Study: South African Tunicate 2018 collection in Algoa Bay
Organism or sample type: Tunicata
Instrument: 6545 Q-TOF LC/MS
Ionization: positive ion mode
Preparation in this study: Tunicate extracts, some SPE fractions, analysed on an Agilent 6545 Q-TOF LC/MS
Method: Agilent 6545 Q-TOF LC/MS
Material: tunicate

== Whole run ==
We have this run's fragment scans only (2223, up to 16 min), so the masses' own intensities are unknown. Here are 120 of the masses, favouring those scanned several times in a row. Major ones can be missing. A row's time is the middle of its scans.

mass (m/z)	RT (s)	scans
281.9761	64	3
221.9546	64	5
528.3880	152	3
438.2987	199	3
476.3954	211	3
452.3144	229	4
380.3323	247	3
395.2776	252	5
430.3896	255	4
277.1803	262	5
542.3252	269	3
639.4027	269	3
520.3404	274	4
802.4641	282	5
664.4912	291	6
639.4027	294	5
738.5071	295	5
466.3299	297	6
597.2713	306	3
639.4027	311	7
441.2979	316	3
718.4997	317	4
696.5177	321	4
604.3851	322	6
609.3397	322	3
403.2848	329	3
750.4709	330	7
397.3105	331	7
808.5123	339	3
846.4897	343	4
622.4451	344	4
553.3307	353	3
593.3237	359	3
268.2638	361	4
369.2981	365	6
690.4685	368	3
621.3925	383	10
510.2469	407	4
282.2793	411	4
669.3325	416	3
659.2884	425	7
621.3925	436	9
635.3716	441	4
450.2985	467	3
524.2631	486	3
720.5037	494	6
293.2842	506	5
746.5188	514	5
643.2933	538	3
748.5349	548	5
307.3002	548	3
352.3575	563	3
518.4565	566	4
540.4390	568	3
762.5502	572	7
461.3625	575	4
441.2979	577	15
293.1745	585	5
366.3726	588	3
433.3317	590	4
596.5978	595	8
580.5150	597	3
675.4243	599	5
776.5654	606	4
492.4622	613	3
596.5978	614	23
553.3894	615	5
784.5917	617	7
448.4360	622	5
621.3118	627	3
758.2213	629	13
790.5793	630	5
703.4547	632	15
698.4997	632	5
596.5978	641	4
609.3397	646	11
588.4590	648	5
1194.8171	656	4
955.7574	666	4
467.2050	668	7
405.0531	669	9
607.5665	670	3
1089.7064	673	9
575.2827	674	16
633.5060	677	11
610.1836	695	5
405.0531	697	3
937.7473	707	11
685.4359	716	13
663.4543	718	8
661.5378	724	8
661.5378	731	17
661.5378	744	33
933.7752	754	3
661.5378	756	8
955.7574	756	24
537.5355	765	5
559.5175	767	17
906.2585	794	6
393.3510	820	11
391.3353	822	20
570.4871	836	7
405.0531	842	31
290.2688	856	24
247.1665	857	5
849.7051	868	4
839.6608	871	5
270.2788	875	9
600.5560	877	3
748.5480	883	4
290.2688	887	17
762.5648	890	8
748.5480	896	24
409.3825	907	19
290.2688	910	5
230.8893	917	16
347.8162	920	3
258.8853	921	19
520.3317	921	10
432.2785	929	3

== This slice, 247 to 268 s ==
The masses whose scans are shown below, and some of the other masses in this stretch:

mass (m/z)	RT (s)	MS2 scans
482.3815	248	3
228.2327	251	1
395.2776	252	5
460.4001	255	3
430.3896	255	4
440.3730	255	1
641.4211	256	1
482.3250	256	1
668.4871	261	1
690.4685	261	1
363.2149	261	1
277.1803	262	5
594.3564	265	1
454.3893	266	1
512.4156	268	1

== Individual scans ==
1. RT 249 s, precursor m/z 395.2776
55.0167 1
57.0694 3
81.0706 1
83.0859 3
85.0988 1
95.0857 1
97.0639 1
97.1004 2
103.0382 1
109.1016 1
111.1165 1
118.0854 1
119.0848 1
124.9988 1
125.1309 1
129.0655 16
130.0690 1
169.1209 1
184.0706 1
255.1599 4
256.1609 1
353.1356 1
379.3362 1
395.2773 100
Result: Fragments with one fitting formula: 129.0655 C5H9N2O2+, 119.0848 C9H11+, 118.0854 C5H12NO2+, 111.1165 C8H15+, 97.1004 C7H13+, 83.0859 C6H11+, 81.0706 C6H9+, 57.0694 C4H9+. Formula: undetermined. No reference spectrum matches.

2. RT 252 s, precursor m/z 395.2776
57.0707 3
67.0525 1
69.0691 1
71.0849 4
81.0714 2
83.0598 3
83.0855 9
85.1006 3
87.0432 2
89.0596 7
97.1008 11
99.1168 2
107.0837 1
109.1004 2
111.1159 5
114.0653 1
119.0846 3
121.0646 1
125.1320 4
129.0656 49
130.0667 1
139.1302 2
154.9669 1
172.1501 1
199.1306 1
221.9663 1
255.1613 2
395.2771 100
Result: Fragments with one fitting formula: 129.0656 C5H9N2O2+, 125.1320 C9H17+, 119.0846 C9H11+, 111.1159 C8H15+, 97.1008 C7H13+, 89.0596 C4H9O2+, 85.1006 C6H13+, 83.0855 C6H11+, 83.0598 C4H7N2+, 71.0849 C5H11+, 57.0707 C4H9+. Formula: undetermined. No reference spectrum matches.

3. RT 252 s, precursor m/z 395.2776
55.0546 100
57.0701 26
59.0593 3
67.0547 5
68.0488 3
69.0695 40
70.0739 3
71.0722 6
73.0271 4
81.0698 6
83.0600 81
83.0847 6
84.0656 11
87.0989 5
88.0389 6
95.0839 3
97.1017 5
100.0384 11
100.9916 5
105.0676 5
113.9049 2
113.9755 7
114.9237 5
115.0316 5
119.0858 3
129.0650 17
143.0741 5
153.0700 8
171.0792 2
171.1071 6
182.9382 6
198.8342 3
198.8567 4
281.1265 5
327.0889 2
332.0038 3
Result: Fragments with one fitting formula: 129.0650 C5H9N2O2+, 100.0384 C4H6NO2+, 88.0389 C3H6NO2+, 83.0847 C6H11+, 83.0600 C4H7N2+, 81.0698 C6H9+, 69.0695 C5H9+, 67.0547 C5H7+, 57.0701 C4H9+, 55.0546 C4H7+. Formula: undetermined. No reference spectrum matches.

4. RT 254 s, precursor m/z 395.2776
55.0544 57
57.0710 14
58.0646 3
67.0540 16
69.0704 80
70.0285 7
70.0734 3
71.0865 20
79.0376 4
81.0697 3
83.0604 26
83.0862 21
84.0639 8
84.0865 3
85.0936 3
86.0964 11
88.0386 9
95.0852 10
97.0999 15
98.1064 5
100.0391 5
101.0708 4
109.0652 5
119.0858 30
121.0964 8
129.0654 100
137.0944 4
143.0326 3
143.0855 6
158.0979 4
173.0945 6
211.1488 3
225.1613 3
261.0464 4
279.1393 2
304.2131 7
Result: Fragments with one fitting formula: 143.0855 C11H11+, 129.0654 C5H9N2O2+, 121.0964 C4H13N2O2+, 119.0858 C9H11+, 109.0652 C7H9O+, 95.0852 C7H11+, 88.0386 C3H6NO2+, 86.0964 C5H12N+, 83.0862 C6H11+, 83.0604 C4H7N2+, 70.0285 C3H4NO+, 69.0704 C5H9+, 67.0540 C5H7+, 55.0544 C4H7+. Formula: undetermined. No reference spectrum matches.

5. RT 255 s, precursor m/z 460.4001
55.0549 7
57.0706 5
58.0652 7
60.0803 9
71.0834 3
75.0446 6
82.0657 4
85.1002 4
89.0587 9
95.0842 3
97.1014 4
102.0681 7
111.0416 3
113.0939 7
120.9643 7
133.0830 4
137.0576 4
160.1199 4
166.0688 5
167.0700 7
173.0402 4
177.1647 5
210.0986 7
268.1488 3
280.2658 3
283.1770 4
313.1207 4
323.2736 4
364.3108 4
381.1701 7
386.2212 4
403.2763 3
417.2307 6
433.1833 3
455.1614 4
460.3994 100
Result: Fragments with one fitting formula: 97.1014 C7H13+, 85.1002 C6H13+, 82.0657 C5H8N+, 75.0446 C3H7O2+, 60.0803 C3H10N+, 58.0652 C3H8N+, 57.0706 C4H9+, 55.0549 C4H7+. Formula: undetermined. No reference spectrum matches.

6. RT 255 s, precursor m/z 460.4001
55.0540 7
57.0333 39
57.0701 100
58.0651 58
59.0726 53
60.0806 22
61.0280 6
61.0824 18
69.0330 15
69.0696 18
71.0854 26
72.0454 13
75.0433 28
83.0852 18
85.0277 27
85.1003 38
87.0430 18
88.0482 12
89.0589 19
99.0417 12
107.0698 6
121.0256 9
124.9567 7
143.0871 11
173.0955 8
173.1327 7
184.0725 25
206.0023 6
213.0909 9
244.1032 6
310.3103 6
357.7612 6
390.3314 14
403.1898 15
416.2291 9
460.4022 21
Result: Best ion formula, uncertain: C26H54NO5+. Another ion of the same compound would help confirm this. Estimated probability 0.55.
Assigned peaks: 55.0540 C4H7+; 57.0333 C3H5O+; 57.0701 C4H9+; 58.0651 C3H8N+; 60.0806 C3H10N+; 61.0280 C2H5O2+; 69.0330 C4H5O+; 69.0696 C5H9+; 71.0854 C5H11+; 75.0433 C3H7O2+; 83.0852 C6H11+; 85.0277 C4H5O2+; 85.1003 C6H13+; 107.0698 C4H11O3+; 173.0955 C12H13O+; 173.1327 C13H17+; 310.3103 C20H40NO+; 460.4022 precursor

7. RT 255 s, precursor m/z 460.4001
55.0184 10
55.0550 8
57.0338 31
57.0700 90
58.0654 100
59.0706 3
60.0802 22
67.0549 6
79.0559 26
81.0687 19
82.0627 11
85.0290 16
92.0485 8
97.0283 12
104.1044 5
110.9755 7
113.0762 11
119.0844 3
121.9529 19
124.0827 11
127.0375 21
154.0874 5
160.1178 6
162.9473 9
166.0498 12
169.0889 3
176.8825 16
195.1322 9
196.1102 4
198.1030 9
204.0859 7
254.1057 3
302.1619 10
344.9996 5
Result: Best ion formula, uncertain: C26H54NO5+. Another ion of the same compound would help confirm this. Estimated probability 0.75.
Assigned peaks: 55.0184 C3H3O+; 55.0550 C4H7+; 57.0338 C3H5O+; 57.0700 C4H9+; 58.0654 C3H8N+; 60.0802 C3H10N+; 67.0549 C5H7+; 85.0290 C4H5O2+; 92.0485 C6H6N+; 97.0283 C5H5O2+

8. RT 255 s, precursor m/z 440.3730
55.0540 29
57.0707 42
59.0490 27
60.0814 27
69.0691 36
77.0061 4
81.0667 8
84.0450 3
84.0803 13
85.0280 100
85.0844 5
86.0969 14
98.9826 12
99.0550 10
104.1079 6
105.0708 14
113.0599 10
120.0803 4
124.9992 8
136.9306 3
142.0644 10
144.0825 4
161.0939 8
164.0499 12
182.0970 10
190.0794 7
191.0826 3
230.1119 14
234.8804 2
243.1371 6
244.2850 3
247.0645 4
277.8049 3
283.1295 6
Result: Best ion formula, uncertain: C26H50NO4+. Estimated probability 0.86. Likely class: Fatty Acyls.
Assigned peaks: 55.0540 C4H7+; 57.0707 C4H9+; 59.0490 C3H7O+; 60.0814 C3H10N+; 69.0691 C5H9+; 84.0803 C5H10N+; 85.0280 C4H5O2+; 86.0969 C5H12N+; 104.1079 C5H14NO+; 113.0599 C6H9O2+; 142.0644 C10H8N+

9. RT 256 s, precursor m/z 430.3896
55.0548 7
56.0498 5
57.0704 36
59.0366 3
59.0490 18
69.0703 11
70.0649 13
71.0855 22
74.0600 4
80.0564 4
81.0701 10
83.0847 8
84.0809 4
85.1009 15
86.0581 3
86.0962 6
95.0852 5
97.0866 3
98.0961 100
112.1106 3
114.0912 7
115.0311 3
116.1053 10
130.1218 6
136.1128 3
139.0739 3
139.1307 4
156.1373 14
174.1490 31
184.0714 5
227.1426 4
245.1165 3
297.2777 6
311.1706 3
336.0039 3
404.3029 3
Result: Best ion formula, uncertain: C25H52NO4+. Estimated probability 0.61.
Assigned peaks: 55.0548 C4H7+; 56.0498 C3H6N+; 57.0704 C4H9+; 59.0490 C3H7O+; 69.0703 C5H9+; 70.0649 C4H8N+; 71.0855 C5H11+; 74.0600 C3H8NO+; 81.0701 C6H9+; 83.0847 C6H11+; 85.1009 C6H13+; 86.0962 C5H12N+; 95.0852 C7H11+; 98.0961 C6H12N+; 114.0912 C6H12NO+; 130.1218 C7H16NO+; 156.1373 C9H18NO+; 174.1490 C9H20NO2+; 297.2777 C19H37O2+

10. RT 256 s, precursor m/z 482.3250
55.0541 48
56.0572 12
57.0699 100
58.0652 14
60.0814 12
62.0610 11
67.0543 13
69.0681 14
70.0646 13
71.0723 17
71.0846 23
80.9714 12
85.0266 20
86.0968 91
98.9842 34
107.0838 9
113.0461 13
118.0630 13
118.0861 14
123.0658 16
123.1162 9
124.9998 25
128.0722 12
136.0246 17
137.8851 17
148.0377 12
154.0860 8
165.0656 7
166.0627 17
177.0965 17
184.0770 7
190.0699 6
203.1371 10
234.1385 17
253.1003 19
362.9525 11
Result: Fragments with one fitting formula: 123.1162 C9H15+, 118.0861 C5H12NO2+, 86.0968 C5H12N+, 71.0846 C5H11+, 70.0646 C4H8N+, 67.0543 C5H7+, 60.0814 C3H10N+, 58.0652 C3H8N+, 57.0699 C4H9+, 55.0541 C4H7+. Possible markers: 86.0968 (leucine or isoleucine immonium). Tentative formulas, best first: C23H49NO7P+, score 0.45. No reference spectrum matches.

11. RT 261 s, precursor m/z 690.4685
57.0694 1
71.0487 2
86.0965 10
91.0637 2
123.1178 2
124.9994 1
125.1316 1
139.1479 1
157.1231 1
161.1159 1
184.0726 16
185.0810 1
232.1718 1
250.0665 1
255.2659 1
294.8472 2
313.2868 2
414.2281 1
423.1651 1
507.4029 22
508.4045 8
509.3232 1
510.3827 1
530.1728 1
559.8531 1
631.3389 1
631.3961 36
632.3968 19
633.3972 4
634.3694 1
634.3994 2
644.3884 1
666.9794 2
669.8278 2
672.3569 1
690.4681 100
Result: Mass differences fit C3H9N to 631.3961. Fragments with one fitting formula: 86.0965 C5H12N+. Formula: undetermined. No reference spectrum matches.

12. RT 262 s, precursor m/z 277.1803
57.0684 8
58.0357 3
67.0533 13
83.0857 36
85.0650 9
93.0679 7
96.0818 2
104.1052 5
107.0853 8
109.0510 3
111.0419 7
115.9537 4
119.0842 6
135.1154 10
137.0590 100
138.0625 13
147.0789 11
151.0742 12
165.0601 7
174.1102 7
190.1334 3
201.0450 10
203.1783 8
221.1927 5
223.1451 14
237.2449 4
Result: Likely formula C17H24O3 ([M+H]+, ion C17H25O3+). Estimated probability 0.90.
Assigned peaks: 67.0533 C5H7+; 83.0857 C6H11+; 85.0650 C5H9O+; 107.0853 C8H11+; 137.0590 C8H9O2+; 203.1783 C15H23+ (C2H2O3 lost)

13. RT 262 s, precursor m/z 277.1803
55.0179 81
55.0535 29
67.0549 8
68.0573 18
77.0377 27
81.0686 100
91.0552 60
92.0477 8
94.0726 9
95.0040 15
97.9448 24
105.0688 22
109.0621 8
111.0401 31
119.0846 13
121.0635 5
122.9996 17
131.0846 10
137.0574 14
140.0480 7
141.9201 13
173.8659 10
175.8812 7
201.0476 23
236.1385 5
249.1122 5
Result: Best ion formula, uncertain: C17H25O3+.

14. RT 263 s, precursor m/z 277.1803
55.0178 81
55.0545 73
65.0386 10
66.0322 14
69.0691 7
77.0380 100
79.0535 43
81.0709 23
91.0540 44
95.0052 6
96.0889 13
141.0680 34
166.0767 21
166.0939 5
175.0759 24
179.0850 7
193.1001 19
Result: Likely formula C17H24O3 ([M+H]+, ion C17H25O3+). Estimated probability 0.73.
Assigned peaks: 55.0178 C3H3O+; 55.0545 C4H7+; 65.0386 C5H5+; 69.0691 C5H9+; 77.0380 C6H5+; 79.0535 C6H7+; 91.0540 C7H7+; 175.0759 C11H11O2+; 179.0850 C14H11+; 193.1001 C15H13+

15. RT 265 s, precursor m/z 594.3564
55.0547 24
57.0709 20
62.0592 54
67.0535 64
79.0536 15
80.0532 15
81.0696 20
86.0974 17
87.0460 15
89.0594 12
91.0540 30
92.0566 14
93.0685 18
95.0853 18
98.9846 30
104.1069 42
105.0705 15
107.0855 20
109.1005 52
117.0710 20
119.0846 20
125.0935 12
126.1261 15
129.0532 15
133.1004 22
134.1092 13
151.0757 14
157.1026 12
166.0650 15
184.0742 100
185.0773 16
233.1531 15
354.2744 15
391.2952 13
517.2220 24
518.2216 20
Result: Fragments with one fitting formula: 133.1004 C10H13+, 119.0846 C9H11+, 109.1005 C8H13+, 107.0855 C8H11+, 105.0705 C8H9+, 104.1069 C5H14NO+, 95.0853 C7H11+, 91.0540 C7H7+, 89.0594 C4H9O2+, 81.0696 C6H9+, 79.0536 C6H7+, 67.0535 C5H7+, 62.0592 C2H8NO+, 55.0547 C4H7+. Possible markers: 104.1069 (choline), 91.0540 (benzyl or tropylium). Tentative formulas, best first: C32H53NO7P+, score 0.32. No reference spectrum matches.

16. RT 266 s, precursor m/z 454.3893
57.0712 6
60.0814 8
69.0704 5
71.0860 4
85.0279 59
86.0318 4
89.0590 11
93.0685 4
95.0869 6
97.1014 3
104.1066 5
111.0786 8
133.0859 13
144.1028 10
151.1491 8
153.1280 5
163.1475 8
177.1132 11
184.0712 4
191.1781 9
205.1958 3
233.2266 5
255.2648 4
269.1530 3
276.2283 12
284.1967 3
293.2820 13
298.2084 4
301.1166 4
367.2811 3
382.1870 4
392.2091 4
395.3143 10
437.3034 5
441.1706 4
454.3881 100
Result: Fragments are those of a acylcarnitine. Mass fits CAR 20:1, C27H51NO4, as [M+H]+.
Assigned peaks: 60.0814 C3H10N+; 69.0704 C5H9+; 71.0860 C5H11+; 85.0279 C4H5O2+; 97.1014 C7H13+; 104.1066 C5H14NO+; 144.1028 C7H14NO2+; 153.1280 C10H17O+; 163.1475 C12H19+; 205.1958 C15H25+; 233.2266 C17H29+; 293.2820 C20H37O+; 395.3143 C24H43O4+ (C3H9N lost); 454.3881 precursor

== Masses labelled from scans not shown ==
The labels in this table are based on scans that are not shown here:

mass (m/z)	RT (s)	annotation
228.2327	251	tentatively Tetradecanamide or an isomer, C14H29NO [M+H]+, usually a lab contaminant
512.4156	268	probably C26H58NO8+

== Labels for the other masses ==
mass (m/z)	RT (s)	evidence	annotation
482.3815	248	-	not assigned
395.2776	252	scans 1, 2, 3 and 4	not assigned
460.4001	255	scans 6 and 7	tentatively C26H54NO5+
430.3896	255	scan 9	tentatively C25H52NO4+
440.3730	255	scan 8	tentatively C26H50NO4+
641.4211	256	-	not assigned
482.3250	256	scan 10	not assigned
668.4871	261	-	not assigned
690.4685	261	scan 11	not assigned
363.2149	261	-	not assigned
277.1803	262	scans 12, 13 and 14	probably C17H24O3 [M+H]+
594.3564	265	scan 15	not assigned
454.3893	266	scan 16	CAR 20:1, C27H51NO4 [M+H]+